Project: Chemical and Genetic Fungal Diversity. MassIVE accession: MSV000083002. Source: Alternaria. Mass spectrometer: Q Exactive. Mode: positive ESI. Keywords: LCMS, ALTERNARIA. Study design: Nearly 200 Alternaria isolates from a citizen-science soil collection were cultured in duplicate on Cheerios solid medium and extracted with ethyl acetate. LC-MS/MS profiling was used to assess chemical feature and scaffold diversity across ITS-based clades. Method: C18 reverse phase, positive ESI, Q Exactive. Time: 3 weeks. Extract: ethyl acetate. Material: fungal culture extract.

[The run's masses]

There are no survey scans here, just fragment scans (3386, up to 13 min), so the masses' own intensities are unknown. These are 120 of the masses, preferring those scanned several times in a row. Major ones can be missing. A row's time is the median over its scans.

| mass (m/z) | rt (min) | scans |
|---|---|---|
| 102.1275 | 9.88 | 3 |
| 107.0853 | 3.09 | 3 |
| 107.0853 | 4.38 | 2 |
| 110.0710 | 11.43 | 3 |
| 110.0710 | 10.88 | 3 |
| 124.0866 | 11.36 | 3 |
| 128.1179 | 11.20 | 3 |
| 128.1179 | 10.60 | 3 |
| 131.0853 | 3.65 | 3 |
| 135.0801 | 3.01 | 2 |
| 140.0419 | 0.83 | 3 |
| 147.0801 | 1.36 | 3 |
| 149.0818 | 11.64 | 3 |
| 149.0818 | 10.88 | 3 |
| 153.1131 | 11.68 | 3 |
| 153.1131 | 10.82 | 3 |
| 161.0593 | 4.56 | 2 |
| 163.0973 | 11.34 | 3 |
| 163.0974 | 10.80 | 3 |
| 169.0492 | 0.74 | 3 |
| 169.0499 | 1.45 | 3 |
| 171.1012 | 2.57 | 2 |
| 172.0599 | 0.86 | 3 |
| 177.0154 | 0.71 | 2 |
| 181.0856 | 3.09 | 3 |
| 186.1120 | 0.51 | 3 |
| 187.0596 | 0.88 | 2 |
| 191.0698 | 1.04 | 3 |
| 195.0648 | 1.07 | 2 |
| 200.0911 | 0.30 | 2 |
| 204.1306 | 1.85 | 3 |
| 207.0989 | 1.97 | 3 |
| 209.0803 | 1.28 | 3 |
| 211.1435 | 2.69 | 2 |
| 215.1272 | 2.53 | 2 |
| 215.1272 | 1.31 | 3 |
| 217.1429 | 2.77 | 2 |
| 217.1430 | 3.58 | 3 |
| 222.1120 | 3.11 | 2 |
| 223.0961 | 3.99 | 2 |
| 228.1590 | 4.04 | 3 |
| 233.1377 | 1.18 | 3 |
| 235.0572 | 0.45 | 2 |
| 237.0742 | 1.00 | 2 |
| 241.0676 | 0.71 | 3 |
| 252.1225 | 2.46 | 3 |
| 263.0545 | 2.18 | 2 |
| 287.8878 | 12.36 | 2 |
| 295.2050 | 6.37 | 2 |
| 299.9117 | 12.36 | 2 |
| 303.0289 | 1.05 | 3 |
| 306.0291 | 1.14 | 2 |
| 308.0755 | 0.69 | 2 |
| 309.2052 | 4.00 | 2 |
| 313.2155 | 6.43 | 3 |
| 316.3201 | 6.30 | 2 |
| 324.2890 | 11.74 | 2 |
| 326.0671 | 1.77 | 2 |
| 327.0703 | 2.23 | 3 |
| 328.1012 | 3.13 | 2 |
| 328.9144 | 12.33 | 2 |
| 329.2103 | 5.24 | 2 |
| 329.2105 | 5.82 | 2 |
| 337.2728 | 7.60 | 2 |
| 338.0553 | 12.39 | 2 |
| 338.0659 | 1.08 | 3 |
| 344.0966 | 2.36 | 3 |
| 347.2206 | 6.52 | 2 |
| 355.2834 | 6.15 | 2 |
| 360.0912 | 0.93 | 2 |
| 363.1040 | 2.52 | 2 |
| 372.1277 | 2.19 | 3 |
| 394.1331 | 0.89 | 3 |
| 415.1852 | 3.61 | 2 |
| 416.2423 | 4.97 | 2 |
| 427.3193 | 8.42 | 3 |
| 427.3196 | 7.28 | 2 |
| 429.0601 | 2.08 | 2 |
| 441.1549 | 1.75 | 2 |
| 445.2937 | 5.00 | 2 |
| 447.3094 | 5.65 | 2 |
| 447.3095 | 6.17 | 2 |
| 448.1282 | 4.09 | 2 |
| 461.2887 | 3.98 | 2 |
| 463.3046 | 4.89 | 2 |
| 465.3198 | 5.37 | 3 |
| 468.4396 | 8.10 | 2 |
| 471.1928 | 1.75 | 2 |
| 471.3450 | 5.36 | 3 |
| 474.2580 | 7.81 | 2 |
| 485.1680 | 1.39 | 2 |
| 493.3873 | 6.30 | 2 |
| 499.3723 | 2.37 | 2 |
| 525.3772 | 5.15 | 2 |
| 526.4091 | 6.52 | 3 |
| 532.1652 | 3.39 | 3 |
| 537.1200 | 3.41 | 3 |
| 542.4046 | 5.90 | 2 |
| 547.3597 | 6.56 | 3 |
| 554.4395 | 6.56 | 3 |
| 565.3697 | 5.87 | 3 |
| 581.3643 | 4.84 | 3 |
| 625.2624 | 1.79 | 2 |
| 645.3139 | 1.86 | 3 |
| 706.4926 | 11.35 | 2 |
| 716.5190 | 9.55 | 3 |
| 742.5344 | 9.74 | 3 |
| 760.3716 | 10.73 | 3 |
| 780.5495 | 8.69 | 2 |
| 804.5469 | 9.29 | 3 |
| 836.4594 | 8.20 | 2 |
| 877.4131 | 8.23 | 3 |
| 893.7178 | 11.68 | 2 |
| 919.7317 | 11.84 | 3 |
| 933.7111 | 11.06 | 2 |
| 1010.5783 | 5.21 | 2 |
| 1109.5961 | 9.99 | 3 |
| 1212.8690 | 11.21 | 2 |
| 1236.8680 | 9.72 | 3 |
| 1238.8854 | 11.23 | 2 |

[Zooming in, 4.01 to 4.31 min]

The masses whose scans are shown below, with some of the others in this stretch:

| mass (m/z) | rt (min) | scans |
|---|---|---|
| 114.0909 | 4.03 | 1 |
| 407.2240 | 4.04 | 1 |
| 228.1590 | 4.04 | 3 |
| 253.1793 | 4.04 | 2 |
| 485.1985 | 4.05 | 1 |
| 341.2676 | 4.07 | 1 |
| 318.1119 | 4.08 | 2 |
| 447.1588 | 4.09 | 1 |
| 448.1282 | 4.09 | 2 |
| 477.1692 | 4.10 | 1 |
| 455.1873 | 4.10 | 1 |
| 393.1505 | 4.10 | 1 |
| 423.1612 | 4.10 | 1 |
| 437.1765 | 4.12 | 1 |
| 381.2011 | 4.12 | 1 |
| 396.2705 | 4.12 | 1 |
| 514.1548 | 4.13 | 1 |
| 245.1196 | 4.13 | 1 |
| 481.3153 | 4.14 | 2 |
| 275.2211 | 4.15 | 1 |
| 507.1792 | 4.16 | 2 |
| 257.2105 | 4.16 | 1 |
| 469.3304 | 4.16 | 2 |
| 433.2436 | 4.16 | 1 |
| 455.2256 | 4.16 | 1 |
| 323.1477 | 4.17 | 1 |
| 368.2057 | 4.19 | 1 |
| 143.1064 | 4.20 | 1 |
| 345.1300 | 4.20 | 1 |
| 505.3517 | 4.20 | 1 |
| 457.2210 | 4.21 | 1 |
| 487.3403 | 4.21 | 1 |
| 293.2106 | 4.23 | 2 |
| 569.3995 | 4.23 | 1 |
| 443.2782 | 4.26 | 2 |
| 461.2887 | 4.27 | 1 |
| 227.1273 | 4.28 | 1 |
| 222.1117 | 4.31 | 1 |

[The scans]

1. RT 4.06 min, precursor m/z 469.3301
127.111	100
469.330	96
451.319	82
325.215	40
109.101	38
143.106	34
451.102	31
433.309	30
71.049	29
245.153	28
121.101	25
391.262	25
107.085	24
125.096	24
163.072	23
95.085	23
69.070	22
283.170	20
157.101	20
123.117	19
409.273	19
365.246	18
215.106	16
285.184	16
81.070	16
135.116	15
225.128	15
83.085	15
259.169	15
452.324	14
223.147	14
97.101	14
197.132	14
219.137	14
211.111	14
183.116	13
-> Ion formula C30H45O4+; adduct and structure open. Estimated probability 1.00.
Annotated peaks:
- 69.070 C5H9+
- 71.049 C4H7O+
- 81.070 C6H9+
- 83.085 C6H11+
- 95.085 C7H11+
- 97.101 C7H13+
- 107.085 C8H11+
- 109.101 C8H13+
- 123.117 C9H15+
- 125.096 C8H13O+
- 127.111 C8H15O+
- 135.116 C10H15+
- 143.106 C8H15O2+
- 157.101 C12H13+
- 183.116 C14H15+
- 197.132 C15H17+
- 211.111 C15H15O+
- 215.106 C14H15O2+
- 219.137 C14H19O2+
- 223.147 C17H19+
- 225.128 C16H17O+
- 245.153 C16H21O2+
- 259.169 C17H23O2+
- 285.184 C19H25O2+
- 325.215 C22H29O2+
- 365.246 C25H33O2+
- 391.262 C27H35O2+
- 409.273 C27H37O3+
- 433.309 C30H41O2+
- 451.319 C30H43O3+
- 469.330 C30H45O4+ precursor

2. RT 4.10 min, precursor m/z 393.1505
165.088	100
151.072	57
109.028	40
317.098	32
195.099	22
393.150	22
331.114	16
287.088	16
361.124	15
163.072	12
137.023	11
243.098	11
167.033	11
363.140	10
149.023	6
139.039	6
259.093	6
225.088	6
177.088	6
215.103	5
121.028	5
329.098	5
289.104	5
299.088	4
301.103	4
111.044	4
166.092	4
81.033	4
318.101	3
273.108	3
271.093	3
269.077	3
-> Mass differences fit CH4O to 361.124. By mass alone: 139.039 C7H7O3+, 109.028 C6H5O2+. Ranked ion formulas (unconfirmed): C18H26NaO8+ 0.33. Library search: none.

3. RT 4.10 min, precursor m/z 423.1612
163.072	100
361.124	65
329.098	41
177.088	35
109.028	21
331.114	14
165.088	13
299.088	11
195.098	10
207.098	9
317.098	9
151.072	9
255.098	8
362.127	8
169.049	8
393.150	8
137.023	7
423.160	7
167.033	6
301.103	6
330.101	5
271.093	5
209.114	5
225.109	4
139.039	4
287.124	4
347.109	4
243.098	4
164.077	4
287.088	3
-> By mass alone: 169.049 C8H9O4+, 109.028 C6H5O2+. Ranked ion formulas (unconfirmed): C19H28NaO9+ 0.36. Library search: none.

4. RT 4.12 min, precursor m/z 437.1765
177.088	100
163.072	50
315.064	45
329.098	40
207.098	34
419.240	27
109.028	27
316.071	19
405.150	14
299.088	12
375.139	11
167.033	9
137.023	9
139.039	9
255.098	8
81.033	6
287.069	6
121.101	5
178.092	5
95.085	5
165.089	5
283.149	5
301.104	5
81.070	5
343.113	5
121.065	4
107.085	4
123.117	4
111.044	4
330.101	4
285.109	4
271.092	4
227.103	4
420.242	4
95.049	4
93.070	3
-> Tentative composition C20H30NaO9+. A better scan would help confirm this. Estimated probability 0.81.
Annotated peaks:
- 81.033 C5H5O+
- 81.070 C6H9+
- 95.085 C7H11+
- 107.085 C8H11+
- 109.028 C6H5O2+
- 111.044 C6H7O2+
- 121.065 C8H9O+
- 123.117 C9H15+
- 137.023 C7H5O3+
- 139.039 C7H7O3+
- 163.072 C8H12NaO2+
- 165.089 C8H14NaO2+
- 167.033 C8H7O4+
- 177.088 C9H14NaO2+
- 207.098 C10H16NaO3+
- 255.098 C14H16NaO3+
- 301.104 C15H18NaO5+
- 405.150 C19H26NaO8+

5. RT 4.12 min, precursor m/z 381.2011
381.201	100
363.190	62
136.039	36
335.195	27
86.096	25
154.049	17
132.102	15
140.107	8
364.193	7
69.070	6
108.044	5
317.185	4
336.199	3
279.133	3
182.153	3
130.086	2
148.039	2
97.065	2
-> Tentative composition C19H29N2O6+. A better scan would help confirm this. Estimated probability 0.72.
Annotated peaks:
- 69.070 C5H9+
- 86.096 C5H12N+
- 108.044 C6H6NO+
- 132.102 C6H14NO2+
- 136.039 C7H6NO2+
- 140.107 C8H14NO+
- 154.049 C7H8NO3+
- 182.153 C11H20NO+
- 279.133 C14H19N2O4+
- 317.185 C18H25N2O3+
- 335.195 C18H27N2O4+
- 363.190 C19H27N2O5+
- 381.201 C19H29N2O6+ precursor

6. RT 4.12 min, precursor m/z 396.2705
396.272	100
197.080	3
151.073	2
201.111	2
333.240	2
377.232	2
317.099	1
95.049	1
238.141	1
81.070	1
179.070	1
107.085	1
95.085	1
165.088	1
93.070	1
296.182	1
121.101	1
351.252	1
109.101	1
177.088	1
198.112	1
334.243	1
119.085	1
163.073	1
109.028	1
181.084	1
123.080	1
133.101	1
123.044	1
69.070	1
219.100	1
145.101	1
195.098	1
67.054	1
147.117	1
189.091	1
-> Tentative composition C20H39NNaO5+. This ion alone may not settle the call. Estimated probability 0.70.
Annotated peaks:
- 67.054 C5H7+
- 69.070 C5H9+
- 81.070 C6H9+
- 93.070 C7H9+
- 95.049 C6H7O+
- 95.085 C7H11+
- 107.085 C8H11+
- 109.028 C6H5O2+
- 109.101 C8H13+
- 119.085 C9H11+
- 123.044 C7H7O2+
- 123.080 C8H11O+
- 133.101 C10H13+
- 145.101 C11H13+
- 147.117 C11H15+
- 151.073 C7H12NaO2+
- 163.073 C8H12NaO2+
- 165.088 C8H14NaO2+
- 177.088 C9H14NaO2+
- 179.070 C10H11O3+
- 181.084 C8H14NaO3+
- 189.091 C12H13O2+
- 195.098 C9H16NaO3+
- 197.080 C10H13O4+
- 198.112 C10H16NO3+
- 201.111 C10H17O4+
- 238.141 C11H21NNaO3+
- 296.182 C14H27NNaO4+
- 333.240 C19H34NaO3+
- 396.272 C20H39NNaO5+ precursor

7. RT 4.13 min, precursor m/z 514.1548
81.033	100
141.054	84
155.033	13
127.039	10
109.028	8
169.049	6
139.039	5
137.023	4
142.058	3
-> Tentative composition C22H28NO13+. Estimated probability 0.72.
Annotated peaks:
- 81.033 C5H5O+
- 109.028 C6H5O2+
- 127.039 C6H7O3+
- 137.023 C7H5O3+
- 139.039 C7H7O3+
- 141.054 C7H9O3+
- 155.033 C7H7O4+
- 169.049 C8H9O4+

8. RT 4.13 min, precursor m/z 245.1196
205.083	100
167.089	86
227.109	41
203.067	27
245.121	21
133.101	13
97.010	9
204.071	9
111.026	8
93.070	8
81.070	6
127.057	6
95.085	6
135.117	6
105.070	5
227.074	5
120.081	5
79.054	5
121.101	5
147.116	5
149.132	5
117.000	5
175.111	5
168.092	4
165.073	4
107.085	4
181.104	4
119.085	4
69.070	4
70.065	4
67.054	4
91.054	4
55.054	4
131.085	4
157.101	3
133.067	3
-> Ion formula C12H21O3S+; adduct and structure open. Estimated probability 0.99.
Annotated peaks:
- 79.054 C6H7+
- 81.070 C6H9+
- 93.070 C7H9+
- 95.085 C7H11+
- 97.010 C5H5S+
- 105.070 C8H9+
- 107.085 C8H11+
- 111.026 C6H7S+
- 117.000 C4H5O2S+
- 127.057 C7H11S+
- 133.101 C10H13+
- 135.117 C10H15+
- 147.116 C11H15+
- 149.132 C11H17+
- 165.073 C10H13S+
- 167.089 C10H15S+
- 175.111 C12H15O+
- 181.104 C11H17S+
- 227.109 C12H19O2S+
- 245.121 C12H21O3S+ precursor

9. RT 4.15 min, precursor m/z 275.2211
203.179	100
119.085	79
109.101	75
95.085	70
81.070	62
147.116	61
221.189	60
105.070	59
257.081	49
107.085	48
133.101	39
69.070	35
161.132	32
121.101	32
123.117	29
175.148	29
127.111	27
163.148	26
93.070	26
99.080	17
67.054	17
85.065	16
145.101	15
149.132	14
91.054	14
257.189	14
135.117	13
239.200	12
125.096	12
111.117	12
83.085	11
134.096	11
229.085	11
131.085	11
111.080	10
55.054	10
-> Ion C15H31O4+, likely [M+H]+ of C15H30O4; structure open. Estimated probability 0.97.
Annotated peaks:
- 55.054 C4H7+
- 67.054 C5H7+
- 69.070 C5H9+
- 81.070 C6H9+
- 83.085 C6H11+
- 85.065 C5H9O+
- 91.054 C7H7+
- 93.070 C7H9+
- 95.085 C7H11+
- 99.080 C6H11O+
- 105.070 C8H9+
- 107.085 C8H11+
- 109.101 C8H13+
- 111.080 C7H11O+
- 111.117 C8H15+
- 119.085 C9H11+
- 123.117 C9H15+
- 125.096 C8H13O+
- 127.111 C8H15O+
- 131.085 C10H11+
- 133.101 C10H13+
- 135.117 C10H15+
- 145.101 C11H13+
- 147.116 C11H15+
- 149.132 C11H17+
- 161.132 C12H17+
- 163.148 C12H19+
- 175.148 C13H19+
- 203.179 C15H23+
- 221.189 C15H25O+
- 239.200 C15H27O2+

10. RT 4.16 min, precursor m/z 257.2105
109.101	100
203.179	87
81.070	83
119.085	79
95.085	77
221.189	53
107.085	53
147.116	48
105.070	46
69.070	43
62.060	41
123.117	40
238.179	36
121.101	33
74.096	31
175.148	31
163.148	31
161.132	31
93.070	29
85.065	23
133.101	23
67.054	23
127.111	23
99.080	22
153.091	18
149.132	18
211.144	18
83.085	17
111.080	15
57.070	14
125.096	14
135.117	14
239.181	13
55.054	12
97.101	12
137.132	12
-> Comes out with scan 9, and the two masses fit one molecule, C15H30O4, as [M+H]+ there and [M+H-H2O]+ here. So this ion is probably C15H29O3+.
Annotated peaks:
- 55.054 C4H7+
- 57.070 C4H9+
- 67.054 C5H7+
- 69.070 C5H9+
- 81.070 C6H9+
- 83.085 C6H11+
- 85.065 C5H9O+
- 93.070 C7H9+
- 95.085 C7H11+
- 97.101 C7H13+
- 99.080 C6H11O+
- 105.070 C8H9+
- 107.085 C8H11+
- 109.101 C8H13+
- 111.080 C7H11O+
- 119.085 C9H11+
- 123.117 C9H15+
- 125.096 C8H13O+
- 127.111 C8H15O+
- 133.101 C10H13+
- 135.117 C10H15+
- 137.132 C10H17+
- 161.132 C12H17+
- 163.148 C12H19+
- 175.148 C13H19+
- 203.179 C15H23+
- 221.189 C15H25O+

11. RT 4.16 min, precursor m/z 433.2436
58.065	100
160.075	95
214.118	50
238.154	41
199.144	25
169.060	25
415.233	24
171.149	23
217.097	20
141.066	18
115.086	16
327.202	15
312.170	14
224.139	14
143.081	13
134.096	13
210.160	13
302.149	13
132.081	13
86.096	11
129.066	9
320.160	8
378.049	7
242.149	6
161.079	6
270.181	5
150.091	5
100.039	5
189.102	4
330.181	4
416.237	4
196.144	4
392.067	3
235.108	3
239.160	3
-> [M+H]+ of C22H32N4O5; a weak lead is CC(C)CC1NC(=O)C(C)N(C)C(=O)CNC(=O)C(C(O)c2ccccc2)N(C)C1=O or something close to it. Estimated probability 0.66. Class: Carboxylic acids and derivatives.
Annotated peaks:
- 58.065 C3H8N+
- 86.096 C5H12N+
- 100.039 C4H6NO2+
- 115.086 C5H11N2O+
- 129.066 C5H9N2O2+
- 132.081 C9H10N+
- 134.096 C9H12N+
- 141.066 C6H9N2O2+
- 143.081 C6H11N2O2+
- 150.091 C9H12NO+
- 160.075 C10H10NO+
- 169.060 C7H9N2O3+
- 171.149 C9H19N2O+
- 189.102 C11H13N2O+
- 199.144 C10H19N2O2+
- 210.160 C11H20N3O+
- 214.118 C9H16N3O3+
- 217.097 C12H13N2O2+
- 224.139 C11H18N3O2+
- 238.154 C12H20N3O2+
- 242.149 C11H20N3O3+
- 270.181 C13H24N3O3+
- 302.149 C16H20N3O3+
- 312.170 C18H22N3O2+
- 320.160 C16H22N3O4+
- 327.202 C15H27N4O4+
- 330.181 C18H24N3O3+
- 415.233 C22H31N4O4+

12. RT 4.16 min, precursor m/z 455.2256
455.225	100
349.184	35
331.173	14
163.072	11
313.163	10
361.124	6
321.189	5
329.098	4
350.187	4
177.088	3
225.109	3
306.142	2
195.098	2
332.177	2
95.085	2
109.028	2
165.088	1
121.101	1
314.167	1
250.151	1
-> Appears at about the same time as scan 11, and together they fit one molecule, C22H32N4O5, as [M+H]+ there and [M+Na]+ here. That would make the ion C22H32N4NaO5+.
Annotated peaks:
- 95.085 C7H11+
- 109.028 C6H5O2+
- 163.072 C8H12NaO2+
- 177.088 C9H14NaO2+
- 195.098 C9H16NaO3+
- 225.109 C10H18NaO4+
- 306.142 C13H21N3NaO4+
- 313.163 C15H22N4NaO2+
- 321.189 C14H26N4NaO3+
- 329.098 C14H16N3NaO5+•
- 331.173 C15H24N4NaO3+
- 349.184 C15H26N4NaO4+
- 455.225 C22H32N4NaO5+ precursor
Candidates for C22H32N4O5 [M+Na]+, with the chance of each:
- CC(C)CC1NC(=O)C(C)N(C)C(=O)CNC(=O)C(C(O)c2ccccc2)N(C)C1=O 0.37
- other 0.63

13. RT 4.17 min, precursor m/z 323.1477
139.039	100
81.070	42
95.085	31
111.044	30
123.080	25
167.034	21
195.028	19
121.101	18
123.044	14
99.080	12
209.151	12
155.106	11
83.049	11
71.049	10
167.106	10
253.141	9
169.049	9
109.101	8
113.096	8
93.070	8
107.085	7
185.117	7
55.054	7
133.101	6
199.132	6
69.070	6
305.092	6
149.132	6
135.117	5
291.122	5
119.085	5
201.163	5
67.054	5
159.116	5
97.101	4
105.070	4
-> Tentatively COC1CCCC(C)OC(=O)Cc2cc(O)cc(O)c2C(=O)C1 (C17H22O6, [M+H]+). Estimated probability 0.52.
Annotated peaks:
- 55.054 C4H7+
- 67.054 C5H7+
- 69.070 C5H9+
- 71.049 C4H7O+
- 81.070 C6H9+
- 83.049 C5H7O+
- 93.070 C7H9+
- 95.085 C7H11+
- 97.101 C7H13+
- 99.080 C6H11O+
- 105.070 C8H9+
- 107.085 C8H11+
- 109.101 C8H13+
- 111.044 C6H7O2+
- 113.096 C7H13O+
- 119.085 C9H11+
- 123.044 C7H7O2+
- 123.080 C8H11O+
- 133.101 C10H13+
- 135.117 C10H15+
- 139.039 C7H7O3+
- 149.132 C11H17+
- 155.106 C9H15O2+
- 159.116 C12H15+
- 167.034 C8H7O4+
- 167.106 C10H15O2+
- 169.049 C8H9O4+
- 185.117 C10H17O3+
- 195.028 C9H7O5+
- 199.132 C11H19O3+
- 201.163 C15H21+
- 291.122 C16H19O5+
Candidates for C17H22O6 [M+H]+, with the chance of each:
- COC1CCCC(C)OC(=O)Cc2cc(O)cc(O)c2C(=O)C1 0.52
- COC1CCC(=O)c2c(O)cc(O)cc2CC(=O)OC(C)CC1 0.10
- 7-methoxyresorcylide, COC1CCCC(C)OC(=O)c2c(O)cc(O)cc2CC(=O)C1 0.09
- Curvulone B, COC(=O)Cc1cc(O)cc(O)c1C(=O)CC1CCCC(C)O1 0.06
- other 0.23

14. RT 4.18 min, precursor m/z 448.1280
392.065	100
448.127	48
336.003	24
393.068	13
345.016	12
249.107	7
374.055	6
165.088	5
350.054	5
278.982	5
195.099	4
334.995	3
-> Reads as metal adduct ion. Estimated probability 0.50.

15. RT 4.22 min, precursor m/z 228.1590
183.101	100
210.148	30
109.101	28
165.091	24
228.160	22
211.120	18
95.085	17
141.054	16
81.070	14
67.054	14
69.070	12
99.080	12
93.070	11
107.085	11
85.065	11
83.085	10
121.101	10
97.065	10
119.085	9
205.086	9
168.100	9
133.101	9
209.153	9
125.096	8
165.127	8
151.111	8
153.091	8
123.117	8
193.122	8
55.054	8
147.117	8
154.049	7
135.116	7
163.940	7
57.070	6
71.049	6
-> Ion formula C12H22NO3+; adduct and structure open. Estimated probability 1.00.
Annotated peaks:
- 55.054 C4H7+
- 57.070 C4H9+
- 67.054 C5H7+
- 69.070 C5H9+
- 71.049 C4H7O+
- 81.070 C6H9+
- 83.085 C6H11+
- 85.065 C5H9O+
- 93.070 C7H9+
- 95.085 C7H11+
- 97.065 C6H9O+
- 99.080 C6H11O+
- 107.085 C8H11+
- 109.101 C8H13+
- 119.085 C9H11+
- 123.117 C9H15+
- 125.096 C8H13O+
- 133.101 C10H13+
- 135.116 C10H15+
- 141.054 C7H9O3+
- 147.117 C11H15+
- 151.111 C10H15O+
- 153.091 C9H13O2+
- 165.091 C10H13O2+
- 165.127 C11H17O+
- 183.101 C10H15O3+
- 193.122 C12H17O2+
- 210.148 C12H20NO2+
- 228.160 C12H22NO3+ precursor

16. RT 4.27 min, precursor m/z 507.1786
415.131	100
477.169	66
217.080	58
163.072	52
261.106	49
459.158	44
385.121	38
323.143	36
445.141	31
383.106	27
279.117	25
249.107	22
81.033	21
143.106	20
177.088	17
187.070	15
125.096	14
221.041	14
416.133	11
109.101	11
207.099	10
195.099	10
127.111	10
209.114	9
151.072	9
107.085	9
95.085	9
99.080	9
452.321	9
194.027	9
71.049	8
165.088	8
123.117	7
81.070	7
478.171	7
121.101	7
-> Mass differences fit CH2O to 477.169. By mass alone: 143.106 C8H15O2+, 127.111 C8H15O+, 125.096 C8H13O+, 123.117 C9H15+, 109.101 C8H13+, 107.085 C8H11+, 99.080 C6H11O+, 95.085 C7H11+, 81.070 C6H9+, 81.033 C5H5O+, 71.049 C4H7O+. No formula scored well. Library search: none.

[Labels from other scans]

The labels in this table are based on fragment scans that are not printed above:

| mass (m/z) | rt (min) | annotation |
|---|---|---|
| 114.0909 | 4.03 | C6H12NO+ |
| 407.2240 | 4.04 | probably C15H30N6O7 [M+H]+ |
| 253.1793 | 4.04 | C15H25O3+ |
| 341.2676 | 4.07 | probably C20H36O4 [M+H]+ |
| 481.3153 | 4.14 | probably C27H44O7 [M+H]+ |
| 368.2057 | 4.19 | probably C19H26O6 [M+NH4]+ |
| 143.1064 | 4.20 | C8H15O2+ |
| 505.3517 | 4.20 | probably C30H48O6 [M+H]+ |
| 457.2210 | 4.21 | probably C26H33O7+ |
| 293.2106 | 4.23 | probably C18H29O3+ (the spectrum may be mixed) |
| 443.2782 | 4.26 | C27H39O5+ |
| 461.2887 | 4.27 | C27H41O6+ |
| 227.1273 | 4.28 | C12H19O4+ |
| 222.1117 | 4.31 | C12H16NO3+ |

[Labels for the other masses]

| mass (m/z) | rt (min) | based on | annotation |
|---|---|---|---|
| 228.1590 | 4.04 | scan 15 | C12H22NO3+ |
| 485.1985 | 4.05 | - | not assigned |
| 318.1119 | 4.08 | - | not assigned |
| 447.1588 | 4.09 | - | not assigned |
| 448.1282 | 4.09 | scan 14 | probably a metal adduct ion |
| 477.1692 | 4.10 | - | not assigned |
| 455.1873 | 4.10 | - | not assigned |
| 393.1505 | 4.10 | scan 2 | not assigned |
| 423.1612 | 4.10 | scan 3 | not assigned |
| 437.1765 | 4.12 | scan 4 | tentatively C20H30NaO9+ |
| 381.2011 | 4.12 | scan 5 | tentatively C19H29N2O6+ |
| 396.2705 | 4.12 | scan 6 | tentatively C20H39NNaO5+ |
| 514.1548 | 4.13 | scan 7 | tentatively C22H28NO13+ |
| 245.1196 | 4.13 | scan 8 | C12H21O3S+ |
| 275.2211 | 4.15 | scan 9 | probably C15H30O4 [M+H]+ |
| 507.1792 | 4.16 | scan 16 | not assigned |
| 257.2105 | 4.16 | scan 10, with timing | probably [M+H-H2O]+ of the molecule that gives 275.2211 (C15H30O4) |
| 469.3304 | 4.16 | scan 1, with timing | probably [M+H-2H2O]+ of the molecule that gives 505.3517 (C30H48O6) |
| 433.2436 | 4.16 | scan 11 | tentatively CC(C)CC1NC(=O)C(C)N(C)C(=O)CNC(=O)C(C(O)c2ccccc2)N(C)C1=O or an isomer, C22H32N4O5 [M+H]+ |
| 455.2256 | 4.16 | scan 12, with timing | probably [M+Na]+ of the molecule that gives 433.2436 (C22H32N4O5) |
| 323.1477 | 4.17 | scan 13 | tentatively COC1CCCC(C)OC(=O)Cc2cc(O)cc(O)c2C(=O)C1, C17H22O6 [M+H]+ |
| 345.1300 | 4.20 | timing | probably [M+Na]+ of the molecule that gives 323.1477 (tentatively COC1CCCC(C)OC(=O)Cc2cc(O)cc(O)c2C(=O)C1) |
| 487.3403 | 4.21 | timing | probably [M+H-H2O]+ of the molecule that gives 505.3517 (C30H48O6) |
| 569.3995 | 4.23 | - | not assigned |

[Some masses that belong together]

- At 4.15 min, 2 masses probably come from one molecule, C15H30O4: 275.2211 [M+H]+ and 257.2105 [M+H-H2O]+.
- At 4.16 min, 2 masses probably come from one molecule, tentatively CC(C)CC1NC(=O)C(C)N(C)C(=O)CNC(=O)C(C(O)c2ccccc2)N(C)C1=O or an isomer (C22H32N4O5): 433.2436 [M+H]+ and 455.2256 [M+Na]+.
- At 4.17 min, 2 masses probably come from one molecule, tentatively COC1CCCC(C)OC(=O)Cc2cc(O)cc(O)c2C(=O)C1 (C17H22O6): 323.1477 [M+H]+ and 345.1300 [M+Na]+.
- At 4.20 min, 3 masses probably come from one molecule, C30H48O6: 505.3517 [M+H]+, 487.3403 [M+H-H2O]+ and 469.3304 [M+H-2H2O]+.